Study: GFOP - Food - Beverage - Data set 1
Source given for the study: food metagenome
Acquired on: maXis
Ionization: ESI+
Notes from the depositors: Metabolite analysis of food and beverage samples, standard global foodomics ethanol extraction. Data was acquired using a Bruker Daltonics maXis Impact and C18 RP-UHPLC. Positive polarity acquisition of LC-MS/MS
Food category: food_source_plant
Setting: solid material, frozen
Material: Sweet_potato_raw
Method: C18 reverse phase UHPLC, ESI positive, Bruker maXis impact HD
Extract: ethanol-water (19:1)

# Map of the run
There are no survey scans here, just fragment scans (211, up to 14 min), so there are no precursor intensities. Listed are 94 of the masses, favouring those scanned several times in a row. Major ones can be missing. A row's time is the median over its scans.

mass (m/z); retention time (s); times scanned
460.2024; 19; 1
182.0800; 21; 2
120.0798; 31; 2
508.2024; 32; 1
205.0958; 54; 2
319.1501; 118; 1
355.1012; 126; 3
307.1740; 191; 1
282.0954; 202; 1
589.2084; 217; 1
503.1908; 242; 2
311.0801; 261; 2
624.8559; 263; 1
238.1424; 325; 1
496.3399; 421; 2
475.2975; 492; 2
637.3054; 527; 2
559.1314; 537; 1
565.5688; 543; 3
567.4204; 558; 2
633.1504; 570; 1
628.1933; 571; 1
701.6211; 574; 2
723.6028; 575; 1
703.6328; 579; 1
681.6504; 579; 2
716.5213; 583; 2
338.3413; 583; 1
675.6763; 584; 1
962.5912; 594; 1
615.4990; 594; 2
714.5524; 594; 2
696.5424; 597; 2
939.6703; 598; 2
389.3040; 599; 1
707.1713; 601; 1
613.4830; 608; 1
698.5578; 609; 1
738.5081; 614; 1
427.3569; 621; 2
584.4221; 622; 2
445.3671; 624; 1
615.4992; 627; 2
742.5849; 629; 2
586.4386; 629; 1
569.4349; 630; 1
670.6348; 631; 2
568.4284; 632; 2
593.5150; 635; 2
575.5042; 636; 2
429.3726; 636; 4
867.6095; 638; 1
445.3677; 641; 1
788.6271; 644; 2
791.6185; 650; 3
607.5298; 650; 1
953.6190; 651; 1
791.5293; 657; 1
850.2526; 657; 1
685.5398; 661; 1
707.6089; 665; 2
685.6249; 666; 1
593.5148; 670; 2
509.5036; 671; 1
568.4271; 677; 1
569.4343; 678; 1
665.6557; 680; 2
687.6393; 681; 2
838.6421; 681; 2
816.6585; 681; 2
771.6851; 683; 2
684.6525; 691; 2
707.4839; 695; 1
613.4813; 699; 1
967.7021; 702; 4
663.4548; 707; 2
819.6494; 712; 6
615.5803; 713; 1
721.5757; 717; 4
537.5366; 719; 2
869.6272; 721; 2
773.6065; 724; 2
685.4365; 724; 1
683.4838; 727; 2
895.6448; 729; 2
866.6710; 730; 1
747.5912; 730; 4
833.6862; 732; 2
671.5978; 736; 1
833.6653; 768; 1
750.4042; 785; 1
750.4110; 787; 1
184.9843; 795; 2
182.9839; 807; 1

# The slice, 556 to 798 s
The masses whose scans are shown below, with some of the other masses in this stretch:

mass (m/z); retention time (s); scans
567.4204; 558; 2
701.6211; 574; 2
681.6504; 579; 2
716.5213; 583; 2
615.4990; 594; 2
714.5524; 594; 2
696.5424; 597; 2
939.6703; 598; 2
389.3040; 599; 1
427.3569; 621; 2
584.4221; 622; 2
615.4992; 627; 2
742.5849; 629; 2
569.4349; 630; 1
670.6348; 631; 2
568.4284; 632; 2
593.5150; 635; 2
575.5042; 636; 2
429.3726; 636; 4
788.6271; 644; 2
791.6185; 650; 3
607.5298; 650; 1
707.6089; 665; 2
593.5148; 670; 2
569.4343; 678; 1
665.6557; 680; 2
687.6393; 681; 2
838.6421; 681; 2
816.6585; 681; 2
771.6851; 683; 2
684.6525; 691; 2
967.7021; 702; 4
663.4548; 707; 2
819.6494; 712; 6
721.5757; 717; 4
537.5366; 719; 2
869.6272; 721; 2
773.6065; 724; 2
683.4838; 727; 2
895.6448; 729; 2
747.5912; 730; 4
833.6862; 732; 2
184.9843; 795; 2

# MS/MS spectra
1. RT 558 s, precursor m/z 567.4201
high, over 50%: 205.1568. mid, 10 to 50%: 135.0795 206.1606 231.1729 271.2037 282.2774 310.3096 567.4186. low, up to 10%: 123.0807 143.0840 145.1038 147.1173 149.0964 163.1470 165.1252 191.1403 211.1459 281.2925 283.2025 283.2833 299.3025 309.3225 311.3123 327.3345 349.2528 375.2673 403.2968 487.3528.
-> Best ion formula, uncertain: C40H55O2+. This scan alone may not settle the call.

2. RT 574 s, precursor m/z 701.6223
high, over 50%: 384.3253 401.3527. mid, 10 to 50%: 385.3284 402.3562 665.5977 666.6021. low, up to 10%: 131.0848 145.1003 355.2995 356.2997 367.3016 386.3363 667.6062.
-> Precursor loses 2 H2O to 665.5977. Best ion formula, uncertain: C44H81N2O4+.
Chance of each structure for C44H80N2O4 [M+H]+:
- 28% CCCCCCC(O)CCCCCCCCCCC(=O)NCc1cccc(CNC(=O)CCCCCCCCCCC(O)CCCCCC)c1
- 17% CCCCCCC(O)CCCCCCCCCCC(=O)NCc1ccc(CNC(=O)CCCCCCCCCCC(O)CCCCCC)cc1
- 3% CCCCCCCC(O)CCCCCCCCCC(=O)NCc1cccc(CNC(=O)CCCCCCCCCC(O)CCCCCCC)c1
- 52% not listed

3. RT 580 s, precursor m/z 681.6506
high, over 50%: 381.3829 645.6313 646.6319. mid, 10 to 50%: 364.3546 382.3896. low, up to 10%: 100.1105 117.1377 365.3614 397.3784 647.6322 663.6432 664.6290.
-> Tentatively CCCCCCC(O)CCCCCCCCCCC(=O)NCCCCCCNC(=O)CCCCCCCCCCC(O)CCCCCC or a related isomer (C42H84N2O4, [M+H]+). Likely class: Fatty Acyls.

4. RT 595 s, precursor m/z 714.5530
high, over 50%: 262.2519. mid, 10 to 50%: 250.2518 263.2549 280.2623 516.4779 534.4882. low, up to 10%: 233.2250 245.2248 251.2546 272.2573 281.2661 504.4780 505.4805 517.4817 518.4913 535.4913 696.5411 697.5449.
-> Precursor loses C6H12O6 to 534.4882. Tentatively the lipid HexCer 34:2;O3 (C40H75NO9, [M+H]+).

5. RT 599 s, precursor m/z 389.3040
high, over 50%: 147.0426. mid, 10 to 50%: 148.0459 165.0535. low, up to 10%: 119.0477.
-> Assigned ions: 165.0535 C9H9O3+, 147.0426 C9H7O2+, 119.0477 C8H7O+. Ion C25H41O3+, likely [M+H]+ of C25H40O3; structure open.
Chance of each structure for C25H40O3 [M+H]+:
- 40% Hexadecyl 3-(4-hydroxyphenyl)prop-2-enoate, CCCCCCCCCCCCCCCCOC(=O)C=Cc1ccc(O)cc1
- 4% butyl 3-(4-dodecoxyphenyl)prop-2-enoate, CCCCCCCCCCCCOc1ccc(C=CC(=O)OCCCC)cc1
- 4% 3-(4-hexadecoxyphenyl)prop-2-enoic acid, CCCCCCCCCCCCCCCCOc1ccc(C=CC(=O)O)cc1
- 52% not listed

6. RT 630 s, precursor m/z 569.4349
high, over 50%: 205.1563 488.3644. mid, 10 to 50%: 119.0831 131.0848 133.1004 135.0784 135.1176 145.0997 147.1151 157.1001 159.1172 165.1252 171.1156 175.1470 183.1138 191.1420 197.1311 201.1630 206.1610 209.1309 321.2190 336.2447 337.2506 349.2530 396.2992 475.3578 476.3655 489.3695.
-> Tentative formulas, best first: C40H57O2+, score 0.50. Assuming C40H57O2+: assigned ions: 475.3578 C33H47O2+, 205.1563 C14H21O+, 191.1420 C13H19O+, 157.1001 C12H13+. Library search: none.

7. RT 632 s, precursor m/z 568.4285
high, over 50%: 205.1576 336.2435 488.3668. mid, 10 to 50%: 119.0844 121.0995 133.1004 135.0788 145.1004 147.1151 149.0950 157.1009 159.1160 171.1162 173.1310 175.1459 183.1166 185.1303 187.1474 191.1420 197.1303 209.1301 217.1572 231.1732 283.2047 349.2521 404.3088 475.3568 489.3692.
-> Tentative formulas, best first: C31H58N3O6+, score 0.11. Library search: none.

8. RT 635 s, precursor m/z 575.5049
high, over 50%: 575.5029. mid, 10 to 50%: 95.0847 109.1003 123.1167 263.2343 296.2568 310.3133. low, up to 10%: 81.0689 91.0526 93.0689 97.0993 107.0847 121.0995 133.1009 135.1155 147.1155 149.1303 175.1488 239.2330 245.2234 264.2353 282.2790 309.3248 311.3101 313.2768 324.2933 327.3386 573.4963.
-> Ion C37H67O4+, likely [M+H-H2O]+ of C37H68O5; structure open.

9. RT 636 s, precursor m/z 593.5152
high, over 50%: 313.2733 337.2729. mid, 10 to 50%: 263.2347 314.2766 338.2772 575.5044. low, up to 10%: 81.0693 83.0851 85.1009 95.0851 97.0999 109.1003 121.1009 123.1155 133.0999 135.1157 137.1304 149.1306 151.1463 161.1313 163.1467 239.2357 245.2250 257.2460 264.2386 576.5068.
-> Appears at about the same time as scan 8, and together they fit one molecule, C37H68O5, as [M+H-H2O]+ there and [M+H]+ here. That would make the ion C37H69O5+.

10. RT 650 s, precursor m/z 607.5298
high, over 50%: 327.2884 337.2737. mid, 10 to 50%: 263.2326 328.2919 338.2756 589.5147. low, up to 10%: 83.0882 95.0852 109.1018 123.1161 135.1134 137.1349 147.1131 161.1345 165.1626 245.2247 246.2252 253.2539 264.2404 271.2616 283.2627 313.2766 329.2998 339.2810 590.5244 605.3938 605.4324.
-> Precursor loses H2O to 589.5147. Best ion formula, uncertain: C38H71O5+.

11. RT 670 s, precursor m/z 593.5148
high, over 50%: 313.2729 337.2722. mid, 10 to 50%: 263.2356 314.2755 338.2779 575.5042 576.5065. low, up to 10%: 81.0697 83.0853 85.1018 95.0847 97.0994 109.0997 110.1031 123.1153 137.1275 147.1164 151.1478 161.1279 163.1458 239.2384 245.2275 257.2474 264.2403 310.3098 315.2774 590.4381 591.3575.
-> Precursor loses H2O to 575.5042. Best ion formula, uncertain: C37H69O5+.

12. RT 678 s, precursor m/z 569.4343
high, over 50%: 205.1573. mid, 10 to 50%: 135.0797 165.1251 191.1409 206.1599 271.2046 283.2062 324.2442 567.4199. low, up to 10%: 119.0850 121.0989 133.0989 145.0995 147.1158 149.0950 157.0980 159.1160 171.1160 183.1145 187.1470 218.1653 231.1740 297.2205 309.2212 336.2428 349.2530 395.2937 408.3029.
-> Tentative formulas, best first: C40H57O2+, score 0.51. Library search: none.

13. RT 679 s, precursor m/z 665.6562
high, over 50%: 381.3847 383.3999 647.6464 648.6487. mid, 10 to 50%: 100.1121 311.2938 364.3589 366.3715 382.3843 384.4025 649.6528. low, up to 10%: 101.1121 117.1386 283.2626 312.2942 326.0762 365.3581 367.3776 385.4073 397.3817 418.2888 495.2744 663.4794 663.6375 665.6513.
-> Precursor loses H2O to 647.6464. Peaks explained: 383.3999 C24H51N2O+, 381.3847 C24H49N2O+, 100.1121 C6H14N+. Ion C42H85N2O3+, likely [M+H]+ of C42H84N2O3; structure open. Likely class: Fatty Acyls.
Chance of each structure for C42H84N2O3 [M+H]+:
- 19% CCCCCCCCCCCCCCCCCC(=O)NCCCCCCNC(=O)CCCCCCCCCCC(O)CCCCCC (in silico)
- 81% not listed

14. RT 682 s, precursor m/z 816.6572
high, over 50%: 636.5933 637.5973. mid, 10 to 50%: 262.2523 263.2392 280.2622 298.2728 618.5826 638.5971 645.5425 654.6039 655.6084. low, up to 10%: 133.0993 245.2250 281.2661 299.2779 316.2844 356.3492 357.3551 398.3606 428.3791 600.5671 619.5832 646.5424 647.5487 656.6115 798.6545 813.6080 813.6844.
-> Precursor loses C6H10O5 to 654.6039, C6H12O6 to 636.5933. Tentatively the lipid HexCer 40:1;O4 (C46H89NO10, [M+H]+). This scan alone may not settle the call.

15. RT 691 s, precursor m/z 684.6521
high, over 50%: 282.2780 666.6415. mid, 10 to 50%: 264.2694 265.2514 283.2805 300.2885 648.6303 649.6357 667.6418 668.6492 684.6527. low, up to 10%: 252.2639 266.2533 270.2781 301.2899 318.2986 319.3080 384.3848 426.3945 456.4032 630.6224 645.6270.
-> Precursor loses H2O to 666.6415, 2 H2O to 648.6303. Ion C42H86NO5+, likely [M+H]+ of C42H85NO5; structure open.

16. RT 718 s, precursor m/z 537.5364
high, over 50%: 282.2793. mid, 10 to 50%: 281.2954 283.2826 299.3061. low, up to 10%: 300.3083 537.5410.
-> Peaks explained: 299.3061 C18H39N2O+, 282.2793 C18H36NO+. Tentatively N-[2-(hexadecanoylamino)ethyl]hexadecanamide, CCCCCCCCCCCCCCCC(=O)NCCNC(=O)CCCCCCCCCCCCCCC or a related isomer (C34H68N2O2, [M+H]+). Likely class: Fatty Acyls.

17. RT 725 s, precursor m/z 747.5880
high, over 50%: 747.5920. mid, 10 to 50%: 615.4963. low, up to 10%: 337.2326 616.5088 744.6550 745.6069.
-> Tentative formulas, best first: C42H84O8P+, score 0.11. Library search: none.

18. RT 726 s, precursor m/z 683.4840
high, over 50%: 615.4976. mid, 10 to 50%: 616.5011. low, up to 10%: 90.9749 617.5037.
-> Best ion formula, uncertain: C40H68NaO7+. This ion alone may not settle the call.

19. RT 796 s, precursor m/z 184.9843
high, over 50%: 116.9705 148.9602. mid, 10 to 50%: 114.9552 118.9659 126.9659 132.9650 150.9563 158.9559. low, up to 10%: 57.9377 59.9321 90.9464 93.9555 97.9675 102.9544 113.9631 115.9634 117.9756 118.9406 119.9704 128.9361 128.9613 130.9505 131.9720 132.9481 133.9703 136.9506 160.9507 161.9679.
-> Reads as inorganic or metal-containing ion.

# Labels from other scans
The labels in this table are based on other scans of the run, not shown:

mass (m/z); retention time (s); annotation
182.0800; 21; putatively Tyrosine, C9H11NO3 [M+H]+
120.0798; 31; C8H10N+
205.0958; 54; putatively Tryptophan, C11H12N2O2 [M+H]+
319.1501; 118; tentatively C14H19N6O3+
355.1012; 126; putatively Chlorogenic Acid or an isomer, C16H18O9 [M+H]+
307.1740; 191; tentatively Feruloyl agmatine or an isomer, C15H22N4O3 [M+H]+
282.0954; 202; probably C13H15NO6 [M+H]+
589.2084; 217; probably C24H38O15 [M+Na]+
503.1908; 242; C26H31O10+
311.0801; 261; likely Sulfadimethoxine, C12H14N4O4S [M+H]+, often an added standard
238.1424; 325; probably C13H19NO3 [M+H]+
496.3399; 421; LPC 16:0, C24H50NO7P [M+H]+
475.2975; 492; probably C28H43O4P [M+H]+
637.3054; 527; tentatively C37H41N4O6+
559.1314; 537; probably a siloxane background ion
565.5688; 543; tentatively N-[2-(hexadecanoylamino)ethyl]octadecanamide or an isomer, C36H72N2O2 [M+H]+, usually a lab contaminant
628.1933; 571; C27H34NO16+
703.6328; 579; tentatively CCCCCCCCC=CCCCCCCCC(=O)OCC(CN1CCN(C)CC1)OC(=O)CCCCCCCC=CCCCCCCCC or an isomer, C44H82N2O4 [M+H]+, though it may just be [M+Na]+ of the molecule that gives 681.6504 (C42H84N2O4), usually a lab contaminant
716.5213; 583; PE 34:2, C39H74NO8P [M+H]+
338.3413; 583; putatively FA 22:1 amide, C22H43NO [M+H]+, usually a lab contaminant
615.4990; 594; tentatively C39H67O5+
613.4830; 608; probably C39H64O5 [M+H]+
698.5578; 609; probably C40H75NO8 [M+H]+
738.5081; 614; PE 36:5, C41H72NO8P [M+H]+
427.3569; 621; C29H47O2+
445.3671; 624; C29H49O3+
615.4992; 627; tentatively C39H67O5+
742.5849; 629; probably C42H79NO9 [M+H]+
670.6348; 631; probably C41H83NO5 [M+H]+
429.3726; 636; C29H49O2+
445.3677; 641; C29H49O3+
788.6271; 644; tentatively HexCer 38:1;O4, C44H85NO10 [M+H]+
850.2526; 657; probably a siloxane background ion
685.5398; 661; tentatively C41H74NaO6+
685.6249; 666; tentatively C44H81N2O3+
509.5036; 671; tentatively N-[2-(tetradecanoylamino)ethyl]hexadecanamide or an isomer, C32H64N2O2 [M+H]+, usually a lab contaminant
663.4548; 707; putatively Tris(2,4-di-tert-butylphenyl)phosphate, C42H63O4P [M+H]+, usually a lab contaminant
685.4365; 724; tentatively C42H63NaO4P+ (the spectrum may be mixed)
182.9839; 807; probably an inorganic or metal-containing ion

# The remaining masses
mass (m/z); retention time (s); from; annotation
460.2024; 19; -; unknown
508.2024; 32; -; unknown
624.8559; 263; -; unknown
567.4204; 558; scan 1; tentatively C40H55O2+
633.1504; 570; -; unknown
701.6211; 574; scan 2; tentatively C44H81N2O4+
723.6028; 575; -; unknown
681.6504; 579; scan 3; tentatively CCCCCCC(O)CCCCCCCCCCC(=O)NCCCCCCNC(=O)CCCCCCCCCCC(O)CCCCCC or an isomer, C42H84N2O4 [M+H]+, usually a lab contaminant
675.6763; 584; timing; probably [2M+H]+ of the molecule that gives 338.3413 (putatively FA 22:1 amide), usually a lab contaminant
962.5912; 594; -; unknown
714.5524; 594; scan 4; tentatively HexCer 34:2;O3, C40H75NO9 [M+H]+
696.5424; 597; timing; probably [M+H-H2O]+ of the molecule that gives 714.5524 (tentatively HexCer 34:2;O3)
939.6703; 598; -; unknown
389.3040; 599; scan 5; probably C25H40O3 [M+H]+
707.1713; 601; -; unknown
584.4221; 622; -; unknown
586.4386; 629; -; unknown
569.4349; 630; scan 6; unknown
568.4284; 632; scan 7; unknown
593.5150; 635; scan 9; tentatively C37H69O5+
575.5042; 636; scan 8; probably C37H68O5 [M+H-H2O]+
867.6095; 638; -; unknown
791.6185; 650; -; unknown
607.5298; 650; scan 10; tentatively C38H71O5+
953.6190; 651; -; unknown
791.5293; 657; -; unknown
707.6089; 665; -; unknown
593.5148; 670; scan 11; tentatively C37H69O5+
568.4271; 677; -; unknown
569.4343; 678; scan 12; unknown
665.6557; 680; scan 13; probably C42H84N2O3 [M+H]+
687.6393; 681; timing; probably [M+Na]+ of the molecule that gives 665.6557 (C42H84N2O3)
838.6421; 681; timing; probably [M+Na]+ of the molecule that gives 816.6585 (tentatively HexCer 40:1;O4)
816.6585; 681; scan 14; tentatively HexCer 40:1;O4, C46H89NO10 [M+H]+
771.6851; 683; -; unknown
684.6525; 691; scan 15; probably C42H85NO5 [M+H]+
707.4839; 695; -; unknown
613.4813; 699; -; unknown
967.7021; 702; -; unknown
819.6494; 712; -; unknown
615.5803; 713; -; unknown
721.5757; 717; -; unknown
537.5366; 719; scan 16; tentatively N-[2-(hexadecanoylamino)ethyl]hexadecanamide or an isomer, C34H68N2O2 [M+H]+, usually a lab contaminant
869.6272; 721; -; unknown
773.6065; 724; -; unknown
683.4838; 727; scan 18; tentatively C40H68NaO7+
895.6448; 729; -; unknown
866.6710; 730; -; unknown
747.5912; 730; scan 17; unknown
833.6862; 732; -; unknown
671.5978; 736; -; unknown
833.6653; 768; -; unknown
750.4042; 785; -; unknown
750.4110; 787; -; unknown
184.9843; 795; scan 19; probably an inorganic or metal-containing ion

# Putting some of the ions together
- At 583 s, 2 masses probably come from one molecule, putatively FA 22:1 amide (C22H43NO), usually a lab contaminant: 338.3413 [M+H]+ and 675.6763 [2M+H]+.
- At 594 s, 2 masses probably come from one molecule, tentatively HexCer 34:2;O3 (C40H75NO9): 714.5524 [M+H]+ and 696.5424 [M+H-H2O]+.
- At 680 s, 2 masses probably come from one molecule, C42H84N2O3: 665.6557 [M+H]+ and 687.6393 [M+Na]+.
- At 681 s, 2 masses probably come from one molecule, tentatively HexCer 40:1;O4 (C46H89NO10): 816.6585 [M+H]+ and 838.6421 [M+Na]+.